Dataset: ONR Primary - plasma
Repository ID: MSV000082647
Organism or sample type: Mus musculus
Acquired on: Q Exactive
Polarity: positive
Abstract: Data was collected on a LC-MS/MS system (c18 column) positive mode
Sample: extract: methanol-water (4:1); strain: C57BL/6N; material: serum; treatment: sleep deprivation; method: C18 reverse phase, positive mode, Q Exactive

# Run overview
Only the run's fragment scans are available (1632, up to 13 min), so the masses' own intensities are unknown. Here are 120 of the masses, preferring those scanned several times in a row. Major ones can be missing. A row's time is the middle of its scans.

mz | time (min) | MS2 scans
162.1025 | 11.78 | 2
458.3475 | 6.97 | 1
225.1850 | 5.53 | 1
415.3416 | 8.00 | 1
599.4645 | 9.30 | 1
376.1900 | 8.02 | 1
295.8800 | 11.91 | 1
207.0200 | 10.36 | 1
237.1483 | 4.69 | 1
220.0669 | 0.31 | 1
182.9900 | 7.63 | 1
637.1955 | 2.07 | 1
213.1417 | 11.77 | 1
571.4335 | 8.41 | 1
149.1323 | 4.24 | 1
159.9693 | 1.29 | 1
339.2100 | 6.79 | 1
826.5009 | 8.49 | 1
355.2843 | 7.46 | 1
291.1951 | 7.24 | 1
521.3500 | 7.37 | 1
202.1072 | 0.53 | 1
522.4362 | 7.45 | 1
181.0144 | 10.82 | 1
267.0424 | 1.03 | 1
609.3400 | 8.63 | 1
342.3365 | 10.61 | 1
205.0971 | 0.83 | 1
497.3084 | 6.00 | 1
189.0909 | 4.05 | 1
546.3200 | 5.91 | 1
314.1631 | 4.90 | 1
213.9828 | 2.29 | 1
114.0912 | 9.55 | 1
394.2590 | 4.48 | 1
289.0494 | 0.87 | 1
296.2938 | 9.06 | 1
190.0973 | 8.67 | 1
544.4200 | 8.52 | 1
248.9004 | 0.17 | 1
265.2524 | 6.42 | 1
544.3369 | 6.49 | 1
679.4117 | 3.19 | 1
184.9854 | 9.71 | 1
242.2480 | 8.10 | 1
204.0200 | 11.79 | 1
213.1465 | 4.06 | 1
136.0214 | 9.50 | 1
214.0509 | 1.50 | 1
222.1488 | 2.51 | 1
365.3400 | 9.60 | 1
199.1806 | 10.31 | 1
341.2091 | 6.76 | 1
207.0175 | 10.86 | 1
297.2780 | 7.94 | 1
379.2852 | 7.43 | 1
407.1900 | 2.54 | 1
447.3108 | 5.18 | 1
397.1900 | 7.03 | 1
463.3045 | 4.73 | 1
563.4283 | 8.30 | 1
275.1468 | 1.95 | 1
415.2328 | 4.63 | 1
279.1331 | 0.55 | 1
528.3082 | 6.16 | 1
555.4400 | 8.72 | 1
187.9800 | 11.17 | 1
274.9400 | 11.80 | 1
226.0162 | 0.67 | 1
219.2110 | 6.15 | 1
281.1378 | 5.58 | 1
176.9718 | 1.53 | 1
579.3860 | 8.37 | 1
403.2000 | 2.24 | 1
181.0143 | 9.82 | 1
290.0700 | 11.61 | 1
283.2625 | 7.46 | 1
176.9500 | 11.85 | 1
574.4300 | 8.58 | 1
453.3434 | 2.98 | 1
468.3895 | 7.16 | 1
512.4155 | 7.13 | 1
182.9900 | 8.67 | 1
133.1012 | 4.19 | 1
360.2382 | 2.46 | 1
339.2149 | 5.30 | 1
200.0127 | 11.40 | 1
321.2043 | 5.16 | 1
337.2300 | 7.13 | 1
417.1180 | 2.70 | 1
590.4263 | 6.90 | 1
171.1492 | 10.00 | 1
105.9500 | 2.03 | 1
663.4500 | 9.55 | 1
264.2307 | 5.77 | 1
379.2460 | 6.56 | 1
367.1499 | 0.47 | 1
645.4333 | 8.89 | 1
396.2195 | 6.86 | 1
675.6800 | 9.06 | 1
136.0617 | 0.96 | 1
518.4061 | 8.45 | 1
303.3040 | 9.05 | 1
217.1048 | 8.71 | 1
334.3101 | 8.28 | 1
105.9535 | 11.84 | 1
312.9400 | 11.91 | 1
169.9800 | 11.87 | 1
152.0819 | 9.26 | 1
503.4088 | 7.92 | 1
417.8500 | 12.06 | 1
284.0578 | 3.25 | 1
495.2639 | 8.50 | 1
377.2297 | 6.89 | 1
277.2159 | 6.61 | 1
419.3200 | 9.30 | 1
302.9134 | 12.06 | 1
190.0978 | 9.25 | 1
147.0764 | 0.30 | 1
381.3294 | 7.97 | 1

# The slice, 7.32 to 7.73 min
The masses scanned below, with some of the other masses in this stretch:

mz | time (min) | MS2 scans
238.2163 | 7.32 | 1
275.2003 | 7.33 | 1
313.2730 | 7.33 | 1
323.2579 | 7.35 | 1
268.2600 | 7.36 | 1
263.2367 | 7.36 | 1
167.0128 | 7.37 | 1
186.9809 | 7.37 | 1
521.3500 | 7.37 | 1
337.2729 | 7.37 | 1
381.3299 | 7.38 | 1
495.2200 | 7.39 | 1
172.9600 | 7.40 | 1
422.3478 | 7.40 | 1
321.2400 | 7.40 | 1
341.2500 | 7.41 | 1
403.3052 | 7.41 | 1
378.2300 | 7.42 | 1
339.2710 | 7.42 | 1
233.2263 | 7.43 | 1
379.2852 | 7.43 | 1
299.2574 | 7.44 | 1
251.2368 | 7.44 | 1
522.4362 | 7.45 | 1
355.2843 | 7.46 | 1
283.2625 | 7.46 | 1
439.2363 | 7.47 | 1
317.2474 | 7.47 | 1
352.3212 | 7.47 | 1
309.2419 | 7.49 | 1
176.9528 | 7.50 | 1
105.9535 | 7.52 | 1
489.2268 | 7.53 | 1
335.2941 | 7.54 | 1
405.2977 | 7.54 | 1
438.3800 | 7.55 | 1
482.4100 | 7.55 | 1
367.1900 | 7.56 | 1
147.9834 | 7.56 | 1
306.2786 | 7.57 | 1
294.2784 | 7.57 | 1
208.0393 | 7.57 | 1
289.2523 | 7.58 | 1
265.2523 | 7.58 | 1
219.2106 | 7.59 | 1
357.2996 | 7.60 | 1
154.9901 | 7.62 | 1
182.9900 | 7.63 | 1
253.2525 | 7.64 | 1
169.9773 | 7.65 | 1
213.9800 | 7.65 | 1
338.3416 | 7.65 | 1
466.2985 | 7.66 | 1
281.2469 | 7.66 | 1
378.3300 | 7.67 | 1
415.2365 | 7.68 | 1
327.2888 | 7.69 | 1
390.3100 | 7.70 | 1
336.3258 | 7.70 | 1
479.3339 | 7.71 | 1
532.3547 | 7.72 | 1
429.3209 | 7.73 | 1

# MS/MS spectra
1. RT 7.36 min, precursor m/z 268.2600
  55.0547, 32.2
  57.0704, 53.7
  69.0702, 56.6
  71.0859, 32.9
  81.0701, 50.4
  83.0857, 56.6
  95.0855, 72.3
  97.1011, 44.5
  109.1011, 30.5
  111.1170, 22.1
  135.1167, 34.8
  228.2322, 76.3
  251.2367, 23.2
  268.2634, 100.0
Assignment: Fragments with one fitting formula: 57.0704 C4H9+, 55.0547 C4H7+. No confident formula. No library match.

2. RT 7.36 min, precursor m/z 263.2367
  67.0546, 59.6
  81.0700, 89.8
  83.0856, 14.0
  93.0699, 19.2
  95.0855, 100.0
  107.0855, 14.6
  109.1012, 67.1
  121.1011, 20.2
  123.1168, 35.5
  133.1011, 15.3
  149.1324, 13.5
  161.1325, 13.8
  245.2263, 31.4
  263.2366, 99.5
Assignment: Ion formula C18H31O+; adduct and structure open. Class: Fatty Acyls.
Peak assignments: m/z 263.2366 precursor | m/z 245.2263 C18H29+ (H2O lost) | m/z 161.1325 C12H17+ | m/z 149.1324 C11H17+ | m/z 133.1011 C10H13+ | m/z 123.1168 C9H15+ | m/z 121.1011 C9H13+ | m/z 109.1012 C8H13+ | m/z 107.0855 C8H11+ | m/z 95.0855 C7H11+ | m/z 93.0699 C7H9+ | m/z 83.0856 C6H11+ | m/z 81.0700 C6H9+ | m/z 67.0546 C5H7+

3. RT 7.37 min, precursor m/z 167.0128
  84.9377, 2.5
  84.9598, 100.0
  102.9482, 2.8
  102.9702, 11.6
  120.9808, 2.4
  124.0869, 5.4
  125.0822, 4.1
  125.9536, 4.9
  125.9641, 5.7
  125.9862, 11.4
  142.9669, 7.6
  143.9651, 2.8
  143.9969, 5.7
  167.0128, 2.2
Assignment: Likely inorganic or metal-containing ion.

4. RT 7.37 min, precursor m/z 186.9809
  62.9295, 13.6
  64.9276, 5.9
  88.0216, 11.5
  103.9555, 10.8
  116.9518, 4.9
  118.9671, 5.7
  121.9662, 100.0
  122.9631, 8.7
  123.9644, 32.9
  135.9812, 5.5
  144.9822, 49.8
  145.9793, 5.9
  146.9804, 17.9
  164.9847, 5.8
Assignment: Likely inorganic or metal-containing ion.

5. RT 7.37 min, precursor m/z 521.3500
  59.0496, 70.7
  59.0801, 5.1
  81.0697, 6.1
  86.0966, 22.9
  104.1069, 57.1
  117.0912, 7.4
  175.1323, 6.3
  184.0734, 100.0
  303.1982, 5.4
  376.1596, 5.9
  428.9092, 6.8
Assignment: Fragments with one fitting formula: 117.0912 C6H13O2+, 104.1069 C5H14NO+, 86.0966 C5H12N+, 81.0697 C6H9+, 59.0496 C3H7O+. No confident formula. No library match.

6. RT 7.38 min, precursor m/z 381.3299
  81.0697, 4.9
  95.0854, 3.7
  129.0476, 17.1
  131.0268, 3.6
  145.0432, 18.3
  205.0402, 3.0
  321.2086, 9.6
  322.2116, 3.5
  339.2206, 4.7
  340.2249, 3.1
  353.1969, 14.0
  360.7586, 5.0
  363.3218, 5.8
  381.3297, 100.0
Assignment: Fragments with one fitting formula: 95.0854 C7H11+, 81.0697 C6H9+. No confident formula. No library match.

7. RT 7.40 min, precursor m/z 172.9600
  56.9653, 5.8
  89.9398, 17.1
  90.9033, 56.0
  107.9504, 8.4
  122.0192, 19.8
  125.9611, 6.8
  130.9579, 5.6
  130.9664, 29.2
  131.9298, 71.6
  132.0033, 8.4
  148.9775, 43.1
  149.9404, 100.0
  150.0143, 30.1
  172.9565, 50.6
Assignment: Likely inorganic or metal-containing ion.

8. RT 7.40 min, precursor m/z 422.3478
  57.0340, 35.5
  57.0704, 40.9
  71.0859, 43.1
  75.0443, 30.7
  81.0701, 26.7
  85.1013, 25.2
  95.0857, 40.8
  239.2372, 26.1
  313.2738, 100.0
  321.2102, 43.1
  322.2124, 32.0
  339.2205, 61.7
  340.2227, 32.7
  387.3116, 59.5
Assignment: Tentatively [3-(2,3-dihydroxypropoxy)-2-hydroxypropyl] hexadecanoate, CCCCCCCCCCCCCCCC(=O)OCC(O)COCC(O)CO or a related isomer (C22H44O6, [M+NH4]+). Class: Glycerolipids.
Peak assignments: m/z 387.3116 C22H43O5+ (H2O + NH3 lost) | m/z 313.2738 C19H37O3+ | m/z 95.0857 C7H11+ | m/z 85.1013 C6H13+ | m/z 81.0701 C6H9+ | m/z 75.0443 C3H7O2+ | m/z 71.0859 C5H11+ | m/z 57.0704 C4H9+ | m/z 57.0340 C3H5O+
Structure candidates for C22H44O6 [M+NH4]+, most likely first: 0.35 [3-(2,3-dihydroxypropoxy)-2-hydroxypropyl] hexadecanoate, CCCCCCCCCCCCCCCC(=O)OCC(O)COCC(O)CO | 0.08 [2-(2,3-dihydroxypropoxy)-3-hydroxypropyl] hexadecanoate, CCCCCCCCCCCCCCCC(=O)OCC(CO)OCC(O)CO | 0.57 not listed

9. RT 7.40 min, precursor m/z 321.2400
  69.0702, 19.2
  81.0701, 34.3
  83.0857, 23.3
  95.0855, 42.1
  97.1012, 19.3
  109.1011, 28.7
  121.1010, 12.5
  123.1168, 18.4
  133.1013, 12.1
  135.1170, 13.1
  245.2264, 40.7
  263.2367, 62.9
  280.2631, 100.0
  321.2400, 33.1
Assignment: Ion C18H34NaO3+, likely [M+Na]+ of C18H34O3; structure open. Class: Fatty Acyls. Another ion of the same compound would help confirm this.
Peak assignments: m/z 321.2400 precursor | m/z 263.2367 C18H31O+ | m/z 245.2264 C18H29+ | m/z 135.1170 C10H15+ | m/z 133.1013 C10H13+ | m/z 123.1168 C9H15+ | m/z 121.1010 C9H13+ | m/z 109.1011 C8H13+ | m/z 97.1012 C7H13+ | m/z 95.0855 C7H11+ | m/z 83.0857 C6H11+ | m/z 81.0701 C6H9+ | m/z 69.0702 C5H9+

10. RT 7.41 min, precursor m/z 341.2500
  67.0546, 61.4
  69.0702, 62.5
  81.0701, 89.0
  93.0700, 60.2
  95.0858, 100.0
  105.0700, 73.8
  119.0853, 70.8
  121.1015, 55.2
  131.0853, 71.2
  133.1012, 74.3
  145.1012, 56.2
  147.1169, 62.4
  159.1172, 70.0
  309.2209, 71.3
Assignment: Fragments with one fitting formula: 133.1012 C10H13+, 131.0853 C10H11+, 121.1015 C9H13+, 119.0853 C9H11+, 105.0700 C8H9+, 95.0858 C7H11+, 93.0700 C7H9+, 81.0701 C6H9+, 69.0702 C5H9+, 67.0546 C5H7+. No confident formula. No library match.

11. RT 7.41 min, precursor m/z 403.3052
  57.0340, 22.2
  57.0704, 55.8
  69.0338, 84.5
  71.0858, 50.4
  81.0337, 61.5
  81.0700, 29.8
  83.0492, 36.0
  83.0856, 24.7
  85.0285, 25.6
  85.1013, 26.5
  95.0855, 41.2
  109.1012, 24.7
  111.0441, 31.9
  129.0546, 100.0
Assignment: Tentatively Span 40, CCCCCCCCCCCCCCCC(=O)OCC(O)C1OCC(O)C1O or a related isomer (C22H42O6, [M+H]+). Class: Fatty Acyls.
Peak assignments: m/z 129.0546 C6H9O3+ | m/z 111.0441 C6H7O2+ | m/z 109.1012 C8H13+ | m/z 95.0855 C7H11+ | m/z 85.1013 C6H13+ | m/z 85.0285 C4H5O2+ | m/z 83.0856 C6H11+ | m/z 83.0492 C5H7O+ | m/z 81.0700 C6H9+ | m/z 81.0337 C5H5O+ | m/z 71.0858 C5H11+ | m/z 69.0338 C4H5O+ | m/z 57.0704 C4H9+ | m/z 57.0340 C3H5O+

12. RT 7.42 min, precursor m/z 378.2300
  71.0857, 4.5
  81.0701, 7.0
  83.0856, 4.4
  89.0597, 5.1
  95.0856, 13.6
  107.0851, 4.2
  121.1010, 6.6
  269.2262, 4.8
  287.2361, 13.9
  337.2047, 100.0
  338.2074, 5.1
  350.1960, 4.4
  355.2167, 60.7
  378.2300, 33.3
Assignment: Fragments with one fitting formula: 121.1010 C9H13+, 95.0856 C7H11+, 89.0597 C4H9O2+, 81.0701 C6H9+. No confident formula. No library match.

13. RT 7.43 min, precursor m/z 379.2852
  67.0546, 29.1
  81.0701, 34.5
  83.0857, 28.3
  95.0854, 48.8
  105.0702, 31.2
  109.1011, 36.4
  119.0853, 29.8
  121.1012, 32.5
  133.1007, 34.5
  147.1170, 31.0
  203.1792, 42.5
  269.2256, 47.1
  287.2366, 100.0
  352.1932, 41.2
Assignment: A weak lead: MG 20:4, C23H38O4, [M+H]+.
Peak assignments: m/z 287.2366 C20H31O+ (C3H8O3 lost) | m/z 269.2256 C20H29+ | m/z 203.1792 C15H23+ | m/z 147.1170 C11H15+ | m/z 133.1007 C10H13+ | m/z 121.1012 C9H13+ | m/z 119.0853 C9H11+ | m/z 109.1011 C8H13+ | m/z 105.0702 C8H9+ | m/z 95.0854 C7H11+ | m/z 83.0857 C6H11+ | m/z 81.0701 C6H9+ | m/z 67.0546 C5H7+

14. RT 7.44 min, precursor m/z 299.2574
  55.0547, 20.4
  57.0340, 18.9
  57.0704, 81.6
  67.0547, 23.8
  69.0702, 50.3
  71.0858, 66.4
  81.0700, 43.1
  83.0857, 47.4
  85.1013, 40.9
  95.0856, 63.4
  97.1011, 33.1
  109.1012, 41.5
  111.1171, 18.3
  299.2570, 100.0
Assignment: Elutes with scan 9, and the two masses fit one molecule, C18H34O3, as [M+Na]+ there and [M+H]+ here. So this ion is probably C18H35O3+.
Peak assignments: m/z 299.2570 precursor | m/z 111.1171 C8H15+ | m/z 109.1012 C8H13+ | m/z 97.1011 C7H13+ | m/z 95.0856 C7H11+ | m/z 85.1013 C6H13+ | m/z 83.0857 C6H11+ | m/z 81.0700 C6H9+ | m/z 71.0858 C5H11+ | m/z 69.0702 C5H9+ | m/z 67.0547 C5H7+ | m/z 57.0704 C4H9+ | m/z 57.0340 C3H5O+ | m/z 55.0547 C4H7+

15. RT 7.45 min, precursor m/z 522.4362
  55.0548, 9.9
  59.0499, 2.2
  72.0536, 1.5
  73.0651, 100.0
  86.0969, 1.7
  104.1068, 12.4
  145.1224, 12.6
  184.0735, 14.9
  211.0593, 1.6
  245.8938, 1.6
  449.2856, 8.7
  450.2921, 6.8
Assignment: Best ion formula, uncertain: C28H60NO7+. Another ion of the same compound would help confirm this.
Peak assignments: m/z 145.1224 C8H17O2+ | m/z 104.1068 C5H14NO+ | m/z 73.0651 C4H9O+ | m/z 55.0548 C4H7+

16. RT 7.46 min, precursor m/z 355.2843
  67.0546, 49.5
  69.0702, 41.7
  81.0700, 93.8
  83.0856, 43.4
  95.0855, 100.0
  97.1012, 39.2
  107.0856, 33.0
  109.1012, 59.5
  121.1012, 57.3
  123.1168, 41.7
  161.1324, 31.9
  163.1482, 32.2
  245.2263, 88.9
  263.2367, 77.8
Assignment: Ion C21H39O4+, likely [M+H]+ of C21H38O4; structure open.
Peak assignments: m/z 263.2367 C18H31O+ (C3H8O3 lost) | m/z 245.2263 C18H29+ | m/z 163.1482 C12H19+ | m/z 161.1324 C12H17+ | m/z 123.1168 C9H15+ | m/z 121.1012 C9H13+ | m/z 109.1012 C8H13+ | m/z 107.0856 C8H11+ | m/z 97.1012 C7H13+ | m/z 95.0855 C7H11+ | m/z 83.0856 C6H11+ | m/z 81.0700 C6H9+ | m/z 69.0702 C5H9+ | m/z 67.0546 C5H7+

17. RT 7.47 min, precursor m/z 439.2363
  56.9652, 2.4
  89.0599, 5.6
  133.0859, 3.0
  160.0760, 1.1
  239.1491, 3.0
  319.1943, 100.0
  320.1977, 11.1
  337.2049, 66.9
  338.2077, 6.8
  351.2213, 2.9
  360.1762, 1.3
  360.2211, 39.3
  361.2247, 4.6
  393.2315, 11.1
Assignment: Losses from the precursor: CH2O2 to 393.2315. Fragments with one fitting formula: 89.0599 C4H9O2+. Candidate ion formulas, none certain: C21H35N4O4S+, score 0.10. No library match.

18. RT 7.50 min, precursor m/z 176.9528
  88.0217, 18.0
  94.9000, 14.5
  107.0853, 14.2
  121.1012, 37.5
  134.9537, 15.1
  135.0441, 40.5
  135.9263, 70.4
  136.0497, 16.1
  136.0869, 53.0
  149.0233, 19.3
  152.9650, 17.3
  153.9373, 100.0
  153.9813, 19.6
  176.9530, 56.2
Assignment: No confident formula. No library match.

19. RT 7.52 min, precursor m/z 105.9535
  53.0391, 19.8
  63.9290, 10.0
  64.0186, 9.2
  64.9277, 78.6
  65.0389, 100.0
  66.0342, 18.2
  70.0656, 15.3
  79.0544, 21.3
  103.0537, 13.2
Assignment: Likely inorganic or metal-containing ion. This scan alone may not settle the call.

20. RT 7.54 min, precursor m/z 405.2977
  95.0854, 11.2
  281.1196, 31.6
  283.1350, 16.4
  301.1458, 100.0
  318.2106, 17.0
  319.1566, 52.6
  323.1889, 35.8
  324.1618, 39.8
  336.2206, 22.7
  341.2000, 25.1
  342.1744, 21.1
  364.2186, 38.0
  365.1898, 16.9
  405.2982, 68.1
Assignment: Fragments with one fitting formula: 95.0854 C7H11+. No confident formula. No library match.

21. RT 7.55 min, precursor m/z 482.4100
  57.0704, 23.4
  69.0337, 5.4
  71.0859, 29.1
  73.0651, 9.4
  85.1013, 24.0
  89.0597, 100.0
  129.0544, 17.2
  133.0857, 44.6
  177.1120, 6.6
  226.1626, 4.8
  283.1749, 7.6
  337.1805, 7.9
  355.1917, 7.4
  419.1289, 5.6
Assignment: Fragments with one fitting formula: 133.0857 C6H13O3+, 129.0544 C6H9O3+, 89.0597 C4H9O2+, 85.1013 C6H13+, 73.0651 C4H9O+, 71.0859 C5H11+, 69.0337 C4H5O+, 57.0704 C4H9+. No confident formula. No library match.

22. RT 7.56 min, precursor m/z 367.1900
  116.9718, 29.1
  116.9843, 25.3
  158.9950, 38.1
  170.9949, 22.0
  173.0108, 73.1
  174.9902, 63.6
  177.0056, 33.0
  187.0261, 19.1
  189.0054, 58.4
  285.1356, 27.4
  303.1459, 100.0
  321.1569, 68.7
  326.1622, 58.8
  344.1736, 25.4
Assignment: No confident formula. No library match.

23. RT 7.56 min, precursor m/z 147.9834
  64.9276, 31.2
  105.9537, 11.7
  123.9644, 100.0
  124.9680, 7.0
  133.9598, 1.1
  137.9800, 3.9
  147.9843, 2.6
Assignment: Likely inorganic or metal-containing ion.

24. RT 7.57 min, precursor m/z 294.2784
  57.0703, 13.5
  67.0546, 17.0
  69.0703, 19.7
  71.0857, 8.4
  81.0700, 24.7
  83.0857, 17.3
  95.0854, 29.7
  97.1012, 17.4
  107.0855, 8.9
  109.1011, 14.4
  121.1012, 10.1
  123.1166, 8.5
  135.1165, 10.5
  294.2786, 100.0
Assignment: Best ion formula, uncertain: C19H36NO+. Another ion of the same compound would help confirm this.
Peak assignments: m/z 294.2786 precursor | m/z 135.1165 C10H15+ | m/z 123.1166 C9H15+ | m/z 121.1012 C9H13+ | m/z 109.1011 C8H13+ | m/z 107.0855 C8H11+ | m/z 97.1012 C7H13+ | m/z 95.0854 C7H11+ | m/z 83.0857 C6H11+ | m/z 81.0700 C6H9+ | m/z 71.0857 C5H11+ | m/z 69.0703 C5H9+ | m/z 67.0546 C5H7+ | m/z 57.0703 C4H9+

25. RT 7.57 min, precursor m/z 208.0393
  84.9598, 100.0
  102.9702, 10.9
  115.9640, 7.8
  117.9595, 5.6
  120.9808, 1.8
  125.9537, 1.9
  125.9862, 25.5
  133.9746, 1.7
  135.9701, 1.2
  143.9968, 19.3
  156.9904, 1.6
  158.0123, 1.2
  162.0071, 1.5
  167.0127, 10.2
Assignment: Likely calcium adduct ion: CaC7H10N3O2+.

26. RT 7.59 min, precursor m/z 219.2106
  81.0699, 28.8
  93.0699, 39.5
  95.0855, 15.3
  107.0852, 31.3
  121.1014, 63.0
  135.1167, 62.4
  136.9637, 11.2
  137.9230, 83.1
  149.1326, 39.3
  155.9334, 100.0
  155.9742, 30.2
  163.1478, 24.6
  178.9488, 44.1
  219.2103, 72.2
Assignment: Ion formula C16H27+; adduct and structure open.
Peak assignments: m/z 219.2103 precursor | m/z 163.1478 C12H19+ (C4H8 lost) | m/z 149.1326 C11H17+ (C5H10 lost) | m/z 135.1167 C10H15+ (C6H12 lost) | m/z 121.1014 C9H13+ (C7H14 lost) | m/z 107.0852 C8H11+ | m/z 95.0855 C7H11+ | m/z 93.0699 C7H9+ | m/z 81.0699 C6H9+

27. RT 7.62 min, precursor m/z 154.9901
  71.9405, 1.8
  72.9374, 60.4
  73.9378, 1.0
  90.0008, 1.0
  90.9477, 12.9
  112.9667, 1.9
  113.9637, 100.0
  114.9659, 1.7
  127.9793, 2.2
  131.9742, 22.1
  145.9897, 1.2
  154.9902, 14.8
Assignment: Likely inorganic or metal-containing ion.

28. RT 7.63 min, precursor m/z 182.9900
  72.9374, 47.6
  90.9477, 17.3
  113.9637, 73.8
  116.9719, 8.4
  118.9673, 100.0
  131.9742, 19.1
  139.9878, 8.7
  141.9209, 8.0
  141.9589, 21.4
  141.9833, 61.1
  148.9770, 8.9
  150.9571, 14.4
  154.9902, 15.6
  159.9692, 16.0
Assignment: Likely inorganic or metal-containing ion.

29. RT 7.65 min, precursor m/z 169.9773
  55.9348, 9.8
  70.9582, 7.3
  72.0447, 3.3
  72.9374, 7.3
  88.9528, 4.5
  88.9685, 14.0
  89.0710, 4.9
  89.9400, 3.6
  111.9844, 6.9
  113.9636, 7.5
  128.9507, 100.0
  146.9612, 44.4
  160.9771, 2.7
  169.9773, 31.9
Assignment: Likely inorganic or metal-containing ion.

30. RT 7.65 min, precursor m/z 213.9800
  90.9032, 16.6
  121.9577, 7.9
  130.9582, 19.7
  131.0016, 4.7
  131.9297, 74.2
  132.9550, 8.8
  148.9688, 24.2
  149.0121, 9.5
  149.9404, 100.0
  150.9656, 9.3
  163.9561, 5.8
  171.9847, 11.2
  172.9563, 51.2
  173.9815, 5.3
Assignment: Likely inorganic or metal-containing ion.

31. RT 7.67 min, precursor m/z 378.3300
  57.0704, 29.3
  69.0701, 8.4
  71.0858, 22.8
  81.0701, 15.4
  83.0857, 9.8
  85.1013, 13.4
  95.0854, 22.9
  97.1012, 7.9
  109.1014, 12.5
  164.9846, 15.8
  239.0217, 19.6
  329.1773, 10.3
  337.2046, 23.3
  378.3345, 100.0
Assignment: Fragments with one fitting formula: 109.1014 C8H13+, 97.1012 C7H13+, 95.0854 C7H11+, 85.1013 C6H13+, 83.0857 C6H11+, 81.0701 C6H9+, 71.0858 C5H11+, 69.0701 C5H9+, 57.0704 C4H9+. No confident formula. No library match.

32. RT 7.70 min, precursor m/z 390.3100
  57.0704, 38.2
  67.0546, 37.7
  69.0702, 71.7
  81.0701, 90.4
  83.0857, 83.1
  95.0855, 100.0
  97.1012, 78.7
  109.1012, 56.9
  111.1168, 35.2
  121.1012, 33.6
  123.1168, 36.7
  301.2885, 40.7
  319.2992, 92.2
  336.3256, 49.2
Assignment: Fragments with one fitting formula: 123.1168 C9H15+, 121.1012 C9H13+, 111.1168 C8H15+, 109.1012 C8H13+, 97.1012 C7H13+, 95.0855 C7H11+, 83.0857 C6H11+, 81.0701 C6H9+, 69.0702 C5H9+, 67.0546 C5H7+, 57.0704 C4H9+. No confident formula. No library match.

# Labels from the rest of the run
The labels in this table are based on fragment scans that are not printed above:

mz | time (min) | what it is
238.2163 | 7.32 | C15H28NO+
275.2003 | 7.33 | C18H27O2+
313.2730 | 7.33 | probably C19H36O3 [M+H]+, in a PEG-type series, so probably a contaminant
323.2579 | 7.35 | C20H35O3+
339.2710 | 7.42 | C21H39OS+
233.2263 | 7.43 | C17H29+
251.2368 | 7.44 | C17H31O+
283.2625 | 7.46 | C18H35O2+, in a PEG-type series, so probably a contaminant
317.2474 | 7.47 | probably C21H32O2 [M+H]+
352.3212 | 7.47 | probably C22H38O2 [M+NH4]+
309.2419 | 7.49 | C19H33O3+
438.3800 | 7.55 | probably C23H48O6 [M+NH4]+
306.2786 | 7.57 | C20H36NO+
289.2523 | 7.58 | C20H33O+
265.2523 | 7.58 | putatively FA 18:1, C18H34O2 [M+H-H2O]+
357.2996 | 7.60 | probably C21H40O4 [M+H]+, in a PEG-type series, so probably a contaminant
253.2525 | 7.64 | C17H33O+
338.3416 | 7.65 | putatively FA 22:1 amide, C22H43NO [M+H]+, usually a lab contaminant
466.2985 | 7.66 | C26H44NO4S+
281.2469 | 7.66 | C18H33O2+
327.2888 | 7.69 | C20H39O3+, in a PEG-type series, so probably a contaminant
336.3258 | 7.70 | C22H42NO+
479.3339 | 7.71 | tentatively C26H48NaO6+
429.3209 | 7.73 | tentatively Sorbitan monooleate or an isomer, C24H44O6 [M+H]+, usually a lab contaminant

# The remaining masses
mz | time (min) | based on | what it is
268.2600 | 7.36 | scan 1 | unknown
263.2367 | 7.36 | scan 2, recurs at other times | C18H31O+ (perhaps background, or a peak's tail)
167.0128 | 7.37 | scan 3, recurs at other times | probably an inorganic or metal-containing ion (perhaps background, or a peak's tail)
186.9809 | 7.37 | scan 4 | probably an inorganic or metal-containing ion
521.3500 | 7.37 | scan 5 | unknown
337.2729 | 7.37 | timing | probably [M+H-H2O]+ of the molecule that gives 355.2843 (C21H38O4)
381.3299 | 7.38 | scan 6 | unknown
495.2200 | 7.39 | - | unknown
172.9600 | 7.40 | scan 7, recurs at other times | probably an inorganic or metal-containing ion (perhaps background, or a peak's tail)
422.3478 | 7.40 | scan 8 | tentatively [3-(2,3-dihydroxypropoxy)-2-hydroxypropyl] hexadecanoate or an isomer, C22H44O6 [M+NH4]+, usually a lab contaminant
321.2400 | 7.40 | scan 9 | probably C18H34O3 [M+Na]+
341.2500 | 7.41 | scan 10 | unknown
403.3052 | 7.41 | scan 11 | tentatively Span 40 or an isomer, C22H42O6 [M+H]+, usually a lab contaminant
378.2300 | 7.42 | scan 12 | unknown
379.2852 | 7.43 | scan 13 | tentatively MG 20:4, C23H38O4 [M+H]+
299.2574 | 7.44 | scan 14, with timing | probably [M+H]+ of the molecule that gives 321.2400 (C18H34O3)
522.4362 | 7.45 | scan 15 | tentatively C28H60NO7+
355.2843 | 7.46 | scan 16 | probably C21H38O4 [M+H]+
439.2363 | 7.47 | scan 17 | unknown
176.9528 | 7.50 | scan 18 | unknown
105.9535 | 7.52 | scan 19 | probably an inorganic or metal-containing ion
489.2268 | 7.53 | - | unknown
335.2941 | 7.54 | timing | probably [M+H]+ of the molecule that gives 352.3212 (C22H38O2)
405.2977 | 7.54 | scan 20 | unknown
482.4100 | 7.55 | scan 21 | unknown
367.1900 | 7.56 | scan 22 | unknown
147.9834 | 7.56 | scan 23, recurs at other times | probably an inorganic or metal-containing ion (perhaps background, or a peak's tail)
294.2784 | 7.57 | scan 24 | tentatively C19H36NO+
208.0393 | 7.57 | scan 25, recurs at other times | probably a calcium adduct ion (perhaps background, or a peak's tail)
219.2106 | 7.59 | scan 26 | C16H27+
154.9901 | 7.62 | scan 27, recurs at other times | probably an inorganic or metal-containing ion (perhaps background, or a peak's tail)
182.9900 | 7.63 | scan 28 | probably an inorganic or metal-containing ion
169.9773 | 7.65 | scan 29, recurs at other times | probably an inorganic or metal-containing ion (perhaps background, or a peak's tail)
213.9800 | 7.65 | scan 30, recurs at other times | probably an inorganic or metal-containing ion (perhaps background, or a peak's tail)
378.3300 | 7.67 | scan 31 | unknown
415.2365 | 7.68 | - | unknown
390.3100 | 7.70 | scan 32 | unknown
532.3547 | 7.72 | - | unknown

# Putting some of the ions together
- At 7.40 min, 2 masses probably come from one molecule, C18H34O3: 321.2400 [M+Na]+ and 299.2574 [M+H]+.
- At 7.46 min, 2 masses probably come from one molecule, C21H38O4: 355.2843 [M+H]+ and 337.2729 [M+H-H2O]+.
- At 7.47 min, 2 masses probably come from one molecule, C22H38O2: 352.3212 [M+NH4]+ and 335.2941 [M+H]+.